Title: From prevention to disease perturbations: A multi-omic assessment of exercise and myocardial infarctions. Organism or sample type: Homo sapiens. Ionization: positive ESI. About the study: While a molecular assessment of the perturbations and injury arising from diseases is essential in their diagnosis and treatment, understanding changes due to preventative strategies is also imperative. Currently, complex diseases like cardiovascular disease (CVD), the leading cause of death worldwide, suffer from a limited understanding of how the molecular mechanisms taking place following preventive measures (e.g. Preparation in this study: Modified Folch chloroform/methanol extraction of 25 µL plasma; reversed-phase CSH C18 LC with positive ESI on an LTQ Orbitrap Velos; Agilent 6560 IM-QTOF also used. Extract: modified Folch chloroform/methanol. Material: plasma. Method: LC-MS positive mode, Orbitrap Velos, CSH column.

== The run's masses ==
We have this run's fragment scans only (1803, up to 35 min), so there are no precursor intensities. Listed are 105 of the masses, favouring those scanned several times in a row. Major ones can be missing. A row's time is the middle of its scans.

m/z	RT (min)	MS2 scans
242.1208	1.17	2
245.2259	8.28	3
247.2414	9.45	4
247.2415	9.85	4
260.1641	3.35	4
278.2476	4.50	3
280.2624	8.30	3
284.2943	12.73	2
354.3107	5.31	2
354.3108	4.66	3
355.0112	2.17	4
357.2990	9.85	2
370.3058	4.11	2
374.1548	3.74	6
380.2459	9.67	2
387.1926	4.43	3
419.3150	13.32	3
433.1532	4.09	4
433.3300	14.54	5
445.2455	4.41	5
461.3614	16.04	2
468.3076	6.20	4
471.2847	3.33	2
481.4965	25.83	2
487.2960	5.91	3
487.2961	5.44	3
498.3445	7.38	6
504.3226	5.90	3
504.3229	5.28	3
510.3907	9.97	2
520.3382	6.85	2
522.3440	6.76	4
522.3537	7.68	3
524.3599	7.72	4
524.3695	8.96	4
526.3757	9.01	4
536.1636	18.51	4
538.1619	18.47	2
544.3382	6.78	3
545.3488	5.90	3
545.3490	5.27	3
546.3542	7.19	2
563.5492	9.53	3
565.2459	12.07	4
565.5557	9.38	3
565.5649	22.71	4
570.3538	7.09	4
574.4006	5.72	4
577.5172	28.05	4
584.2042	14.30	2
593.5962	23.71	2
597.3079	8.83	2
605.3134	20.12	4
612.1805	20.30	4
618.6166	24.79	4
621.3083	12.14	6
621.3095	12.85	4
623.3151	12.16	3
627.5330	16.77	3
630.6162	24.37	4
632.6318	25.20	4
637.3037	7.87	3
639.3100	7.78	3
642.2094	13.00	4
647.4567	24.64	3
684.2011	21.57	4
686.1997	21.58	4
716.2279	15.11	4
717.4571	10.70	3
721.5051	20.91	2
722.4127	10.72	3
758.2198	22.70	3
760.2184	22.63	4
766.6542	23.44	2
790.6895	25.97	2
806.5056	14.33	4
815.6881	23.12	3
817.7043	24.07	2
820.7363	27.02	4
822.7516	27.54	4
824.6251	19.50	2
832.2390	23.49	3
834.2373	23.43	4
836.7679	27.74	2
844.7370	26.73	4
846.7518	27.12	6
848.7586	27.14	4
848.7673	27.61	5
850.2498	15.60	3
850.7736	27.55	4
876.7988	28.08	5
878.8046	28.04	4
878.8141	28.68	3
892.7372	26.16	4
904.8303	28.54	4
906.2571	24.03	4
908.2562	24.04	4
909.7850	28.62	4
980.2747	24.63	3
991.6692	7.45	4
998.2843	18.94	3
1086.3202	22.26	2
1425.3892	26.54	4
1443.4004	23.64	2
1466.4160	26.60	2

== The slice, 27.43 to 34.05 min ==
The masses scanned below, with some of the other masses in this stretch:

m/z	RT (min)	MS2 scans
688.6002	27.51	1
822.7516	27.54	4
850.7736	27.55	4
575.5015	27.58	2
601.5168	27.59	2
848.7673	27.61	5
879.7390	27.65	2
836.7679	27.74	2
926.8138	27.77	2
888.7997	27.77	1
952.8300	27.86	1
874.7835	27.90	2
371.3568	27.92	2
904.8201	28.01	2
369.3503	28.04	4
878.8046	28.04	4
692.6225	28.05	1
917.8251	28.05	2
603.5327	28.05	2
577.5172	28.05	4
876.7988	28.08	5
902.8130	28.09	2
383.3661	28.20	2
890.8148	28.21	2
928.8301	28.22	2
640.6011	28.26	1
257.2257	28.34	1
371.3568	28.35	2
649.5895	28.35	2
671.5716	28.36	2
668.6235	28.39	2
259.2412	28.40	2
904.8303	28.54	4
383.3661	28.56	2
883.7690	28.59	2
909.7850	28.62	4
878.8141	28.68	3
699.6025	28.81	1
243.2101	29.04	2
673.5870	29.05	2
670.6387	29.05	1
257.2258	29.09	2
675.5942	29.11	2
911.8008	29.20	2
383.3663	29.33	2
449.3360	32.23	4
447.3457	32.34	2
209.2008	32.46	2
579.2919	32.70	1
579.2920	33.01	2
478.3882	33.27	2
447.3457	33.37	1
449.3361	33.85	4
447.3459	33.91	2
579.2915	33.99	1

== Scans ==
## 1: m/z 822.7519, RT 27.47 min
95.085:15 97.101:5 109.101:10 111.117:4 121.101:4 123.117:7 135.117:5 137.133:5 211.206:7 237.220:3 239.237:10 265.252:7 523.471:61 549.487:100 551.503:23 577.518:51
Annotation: Lipid: TG 48:1 (C51H96O6, [M+NH4]+). Only the total of carbons and double bonds is known.
Peaks:
  95.085 C7H11+
  97.101 C7H13+
  109.101 C8H13+
  111.117 C8H15+
  123.117 C9H15+
  135.117 C10H15+
  137.133 C10H17+
  211.206 C14H27O+
  239.237 C16H31O+
  265.252 C18H33O+
  523.471 C33H63O4+
  549.487 C35H65O4+
  551.503 C35H67O4+
  577.518 C37H69O4+

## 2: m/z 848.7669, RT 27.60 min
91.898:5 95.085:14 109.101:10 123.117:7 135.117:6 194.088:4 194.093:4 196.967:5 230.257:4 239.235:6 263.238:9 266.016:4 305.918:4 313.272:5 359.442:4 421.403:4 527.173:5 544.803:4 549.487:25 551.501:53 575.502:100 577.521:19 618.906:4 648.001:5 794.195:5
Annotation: Level 3: TG 50:2 | C53H98O6 | [M+NH4]+.
Peaks:
  95.085 C7H11+
  109.101 C8H13+
  123.117 C9H15+
  135.117 C10H15+
  263.238 C18H31O+
  421.403 C28H53O2+
  549.487 C35H65O4+
  551.501 C35H67O4+
  575.502 C37H67O4+

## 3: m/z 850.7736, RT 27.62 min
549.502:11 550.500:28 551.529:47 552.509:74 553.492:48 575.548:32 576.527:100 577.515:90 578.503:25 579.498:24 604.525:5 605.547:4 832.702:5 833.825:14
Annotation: Ion formula probably C53H102NO6+. What was isolated is the M+2 isotope of that ion.

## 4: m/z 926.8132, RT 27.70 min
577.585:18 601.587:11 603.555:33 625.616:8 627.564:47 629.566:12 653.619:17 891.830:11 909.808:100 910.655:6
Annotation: The ion is C59H108NO6+. This scan alone may not settle the call.

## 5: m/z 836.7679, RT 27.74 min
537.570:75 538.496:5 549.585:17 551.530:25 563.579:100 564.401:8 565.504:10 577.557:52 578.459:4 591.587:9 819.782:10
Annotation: The ion is C52H102NO6+. This scan alone may not settle the call.

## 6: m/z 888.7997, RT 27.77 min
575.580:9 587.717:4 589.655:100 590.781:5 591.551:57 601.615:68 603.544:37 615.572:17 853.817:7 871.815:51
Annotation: The ion is C56H106NO6+.

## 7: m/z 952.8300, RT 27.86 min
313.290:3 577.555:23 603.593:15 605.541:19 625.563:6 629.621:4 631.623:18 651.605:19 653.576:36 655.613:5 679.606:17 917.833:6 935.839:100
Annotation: The ion is C61H110NO6+.

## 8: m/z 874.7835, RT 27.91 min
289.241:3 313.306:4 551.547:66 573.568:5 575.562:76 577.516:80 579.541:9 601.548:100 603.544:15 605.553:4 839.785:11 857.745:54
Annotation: Ion formula probably C55H104NO6+.

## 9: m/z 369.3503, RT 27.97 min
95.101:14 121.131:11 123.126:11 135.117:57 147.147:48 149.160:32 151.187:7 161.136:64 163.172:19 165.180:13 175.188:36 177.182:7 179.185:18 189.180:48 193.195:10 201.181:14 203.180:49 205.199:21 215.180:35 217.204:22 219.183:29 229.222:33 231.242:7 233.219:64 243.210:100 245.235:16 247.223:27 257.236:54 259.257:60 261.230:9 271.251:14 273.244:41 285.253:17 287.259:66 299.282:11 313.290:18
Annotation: Ion formula probably C27H45+. Some main peaks are unassigned, so the spectrum may be mixed.

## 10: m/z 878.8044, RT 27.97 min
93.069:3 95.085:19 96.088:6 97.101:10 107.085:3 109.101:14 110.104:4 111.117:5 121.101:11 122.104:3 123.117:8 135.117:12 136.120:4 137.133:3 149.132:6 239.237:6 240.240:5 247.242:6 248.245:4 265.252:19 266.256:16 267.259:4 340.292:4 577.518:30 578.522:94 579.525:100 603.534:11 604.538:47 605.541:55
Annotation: The ion is C55H106NO6+. What was isolated is the M+2 isotope of that ion.

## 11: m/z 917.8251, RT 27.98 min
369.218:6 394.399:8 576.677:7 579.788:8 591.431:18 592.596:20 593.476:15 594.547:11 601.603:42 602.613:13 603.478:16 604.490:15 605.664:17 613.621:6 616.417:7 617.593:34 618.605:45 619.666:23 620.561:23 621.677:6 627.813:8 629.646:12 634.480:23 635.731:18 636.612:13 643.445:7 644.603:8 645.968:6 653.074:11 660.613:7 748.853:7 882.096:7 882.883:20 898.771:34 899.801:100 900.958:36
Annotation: Ion formula probably C57H109N2O6+. Another ion of the same compound would help confirm this.

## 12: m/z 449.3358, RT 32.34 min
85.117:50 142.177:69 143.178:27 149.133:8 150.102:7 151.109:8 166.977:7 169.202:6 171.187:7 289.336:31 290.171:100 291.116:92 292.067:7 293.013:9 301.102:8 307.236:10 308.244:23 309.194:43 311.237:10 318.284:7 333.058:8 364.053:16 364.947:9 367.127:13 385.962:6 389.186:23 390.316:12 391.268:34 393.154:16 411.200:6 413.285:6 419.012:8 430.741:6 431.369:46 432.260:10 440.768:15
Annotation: Ion formula probably C26H45N2O4+. This scan alone may not settle the call. Some main peaks are unassigned, so the spectrum may be mixed.

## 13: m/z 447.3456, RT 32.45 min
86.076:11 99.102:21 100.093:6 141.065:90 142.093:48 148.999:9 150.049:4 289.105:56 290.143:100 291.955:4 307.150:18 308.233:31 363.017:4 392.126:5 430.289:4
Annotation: Ion formula probably C28H47O4+. Some main peaks are unassigned, so the spectrum may be mixed.

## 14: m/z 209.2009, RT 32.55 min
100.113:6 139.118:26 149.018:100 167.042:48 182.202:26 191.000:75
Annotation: Ion formula probably C13H25N2+. This spectrum alone may not be enough to confirm it. Some main peaks are unassigned, so the spectrum may be mixed.

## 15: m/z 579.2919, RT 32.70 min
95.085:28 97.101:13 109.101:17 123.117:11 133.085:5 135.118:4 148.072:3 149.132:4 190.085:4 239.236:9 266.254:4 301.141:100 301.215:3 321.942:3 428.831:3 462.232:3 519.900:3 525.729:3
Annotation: Ion formula probably C32H44NaO8+.
Peaks:
  95.085 C7H11+
  97.101 C7H13+
  109.101 C8H13+
  123.117 C9H15+
  135.118 C10H15+
  301.141 C16H22NaO4+

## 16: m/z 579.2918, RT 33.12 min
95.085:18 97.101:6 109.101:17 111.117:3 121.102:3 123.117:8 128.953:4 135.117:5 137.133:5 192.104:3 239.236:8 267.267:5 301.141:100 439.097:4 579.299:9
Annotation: Ion formula probably C32H44NaO8+.
Peaks:
  95.085 C7H11+
  97.101 C7H13+
  109.101 C8H13+
  123.117 C9H15+
  135.117 C10H15+
  137.133 C10H17+
  239.236 C16H31O+
  267.267 C18H35O+
  301.141 C16H22NaO4+
  579.299 C32H44NaO8+ (precursor)

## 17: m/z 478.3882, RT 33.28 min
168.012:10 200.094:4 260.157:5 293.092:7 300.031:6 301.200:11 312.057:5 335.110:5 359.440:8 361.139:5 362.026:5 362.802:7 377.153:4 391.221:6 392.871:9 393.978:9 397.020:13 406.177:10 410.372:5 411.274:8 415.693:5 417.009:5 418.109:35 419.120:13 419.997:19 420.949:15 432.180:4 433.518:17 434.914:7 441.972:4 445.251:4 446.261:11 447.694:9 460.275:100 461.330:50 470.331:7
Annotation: Ion formula probably C29H52NO4+. Some main peaks are unassigned, so the spectrum may be mixed.

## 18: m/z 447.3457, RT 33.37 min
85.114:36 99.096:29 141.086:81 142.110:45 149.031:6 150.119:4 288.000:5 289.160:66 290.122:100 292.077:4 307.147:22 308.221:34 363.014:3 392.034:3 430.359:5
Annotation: Ion formula probably C28H47O4+. This scan alone may not settle the call. Some main peaks are unassigned, so the spectrum may be mixed.

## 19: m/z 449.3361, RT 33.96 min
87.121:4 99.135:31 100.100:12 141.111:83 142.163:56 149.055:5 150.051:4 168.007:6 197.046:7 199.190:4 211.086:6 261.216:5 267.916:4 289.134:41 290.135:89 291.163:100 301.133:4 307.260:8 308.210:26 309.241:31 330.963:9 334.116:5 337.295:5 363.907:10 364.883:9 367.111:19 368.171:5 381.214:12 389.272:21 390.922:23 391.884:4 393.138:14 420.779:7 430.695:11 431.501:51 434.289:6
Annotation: Ion formula probably C26H45N2O4+. This scan alone may not settle the call. Some main peaks are unassigned, so the spectrum may be mixed.

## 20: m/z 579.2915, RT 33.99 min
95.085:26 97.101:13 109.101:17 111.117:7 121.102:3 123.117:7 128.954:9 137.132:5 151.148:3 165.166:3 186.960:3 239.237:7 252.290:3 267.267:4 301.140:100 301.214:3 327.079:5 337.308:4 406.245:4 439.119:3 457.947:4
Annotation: Ion formula probably C32H44NaO8+.
Peaks:
  95.085 C7H11+
  97.101 C7H13+
  109.101 C8H13+
  111.117 C8H15+
  123.117 C9H15+
  137.132 C10H17+
  239.237 C16H31O+
  301.140 C16H22NaO4+

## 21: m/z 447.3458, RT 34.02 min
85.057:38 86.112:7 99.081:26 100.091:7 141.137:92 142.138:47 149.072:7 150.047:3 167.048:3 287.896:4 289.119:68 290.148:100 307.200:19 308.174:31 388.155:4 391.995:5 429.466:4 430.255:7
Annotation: Ion formula probably C28H47O4+. This scan alone may not settle the call. Some main peaks are unassigned, so the spectrum may be mixed.

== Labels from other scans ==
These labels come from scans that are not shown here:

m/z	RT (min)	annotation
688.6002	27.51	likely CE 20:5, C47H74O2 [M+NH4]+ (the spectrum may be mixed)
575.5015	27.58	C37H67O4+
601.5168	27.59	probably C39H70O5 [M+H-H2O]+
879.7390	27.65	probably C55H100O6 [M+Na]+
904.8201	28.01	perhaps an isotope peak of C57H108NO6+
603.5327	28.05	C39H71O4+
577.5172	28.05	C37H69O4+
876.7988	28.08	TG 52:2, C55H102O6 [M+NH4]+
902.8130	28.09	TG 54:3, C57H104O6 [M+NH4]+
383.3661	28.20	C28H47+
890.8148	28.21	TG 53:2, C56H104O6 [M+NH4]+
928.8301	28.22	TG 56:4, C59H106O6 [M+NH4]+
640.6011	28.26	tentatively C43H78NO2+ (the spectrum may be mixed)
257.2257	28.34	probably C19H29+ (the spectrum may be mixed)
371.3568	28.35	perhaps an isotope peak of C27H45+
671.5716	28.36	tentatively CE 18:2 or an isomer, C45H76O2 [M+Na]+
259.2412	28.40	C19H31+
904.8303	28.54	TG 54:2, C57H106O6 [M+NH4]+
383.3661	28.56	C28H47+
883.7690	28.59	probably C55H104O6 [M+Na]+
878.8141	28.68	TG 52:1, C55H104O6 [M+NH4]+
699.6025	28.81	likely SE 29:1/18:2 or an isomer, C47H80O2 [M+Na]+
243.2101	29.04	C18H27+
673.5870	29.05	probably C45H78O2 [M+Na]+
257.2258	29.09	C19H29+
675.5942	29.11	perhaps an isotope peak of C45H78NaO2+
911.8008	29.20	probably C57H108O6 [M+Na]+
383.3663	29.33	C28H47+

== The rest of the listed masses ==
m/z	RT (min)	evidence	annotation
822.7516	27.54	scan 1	TG 48:1, C51H96O6 [M+NH4]+
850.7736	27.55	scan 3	perhaps an isotope peak of C53H102NO6+
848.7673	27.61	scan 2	TG 50:2, C53H98O6 [M+NH4]+
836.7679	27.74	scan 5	probably C52H102NO6+
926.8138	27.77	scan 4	probably C59H108NO6+
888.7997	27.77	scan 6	probably C56H106NO6+
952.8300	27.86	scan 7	probably C61H110NO6+
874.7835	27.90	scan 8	tentatively C55H104NO6+
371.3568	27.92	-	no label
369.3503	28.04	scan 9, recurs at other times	tentatively C27H45+ (the spectrum may be mixed) (perhaps background, or a peak's tail)
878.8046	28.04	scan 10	perhaps an isotope peak of C55H106NO6+
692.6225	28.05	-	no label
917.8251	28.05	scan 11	tentatively C57H109N2O6+
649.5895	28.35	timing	probably [M+H]+ of the molecule that gives 671.5716 (tentatively CE 18:2 or an isomer)
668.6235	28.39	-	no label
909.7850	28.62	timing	probably [M+Na]+ of the molecule that gives 904.8303 (TG 54:2)
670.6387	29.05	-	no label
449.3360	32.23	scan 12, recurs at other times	tentatively C26H45N2O4+ (the spectrum may be mixed) (perhaps background, or a peak's tail)
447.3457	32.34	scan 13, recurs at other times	tentatively C28H47O4+ (the spectrum may be mixed) (perhaps background, or a peak's tail)
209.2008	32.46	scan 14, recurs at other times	tentatively C13H25N2+ (the spectrum may be mixed) (perhaps background, or a peak's tail)
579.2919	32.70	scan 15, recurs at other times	tentatively C32H44NaO8+ (perhaps background, or a peak's tail)
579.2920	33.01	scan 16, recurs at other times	tentatively C32H44NaO8+ (perhaps background, or a peak's tail)
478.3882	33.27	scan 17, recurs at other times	tentatively C29H52NO4+ (the spectrum may be mixed) (perhaps background, or a peak's tail)
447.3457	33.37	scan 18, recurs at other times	tentatively C28H47O4+ (the spectrum may be mixed) (perhaps background, or a peak's tail)
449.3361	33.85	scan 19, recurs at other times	tentatively C26H45N2O4+ (the spectrum may be mixed) (perhaps background, or a peak's tail)
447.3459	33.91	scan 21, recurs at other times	tentatively C28H47O4+ (the spectrum may be mixed) (perhaps background, or a peak's tail)
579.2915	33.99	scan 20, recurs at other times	tentatively C32H44NaO8+ (perhaps background, or a peak's tail)

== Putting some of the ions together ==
- At 28.36 min, 2 masses probably come from one molecule, tentatively CE 18:2 or an isomer (C45H76O2): 671.5716 [M+Na]+ and 649.5895 [M+H]+.
- At 28.54 min, 2 masses probably come from one molecule, TG 54:2 (C57H106O6): 904.8303 [M+NH4]+ and 909.7850 [M+Na]+.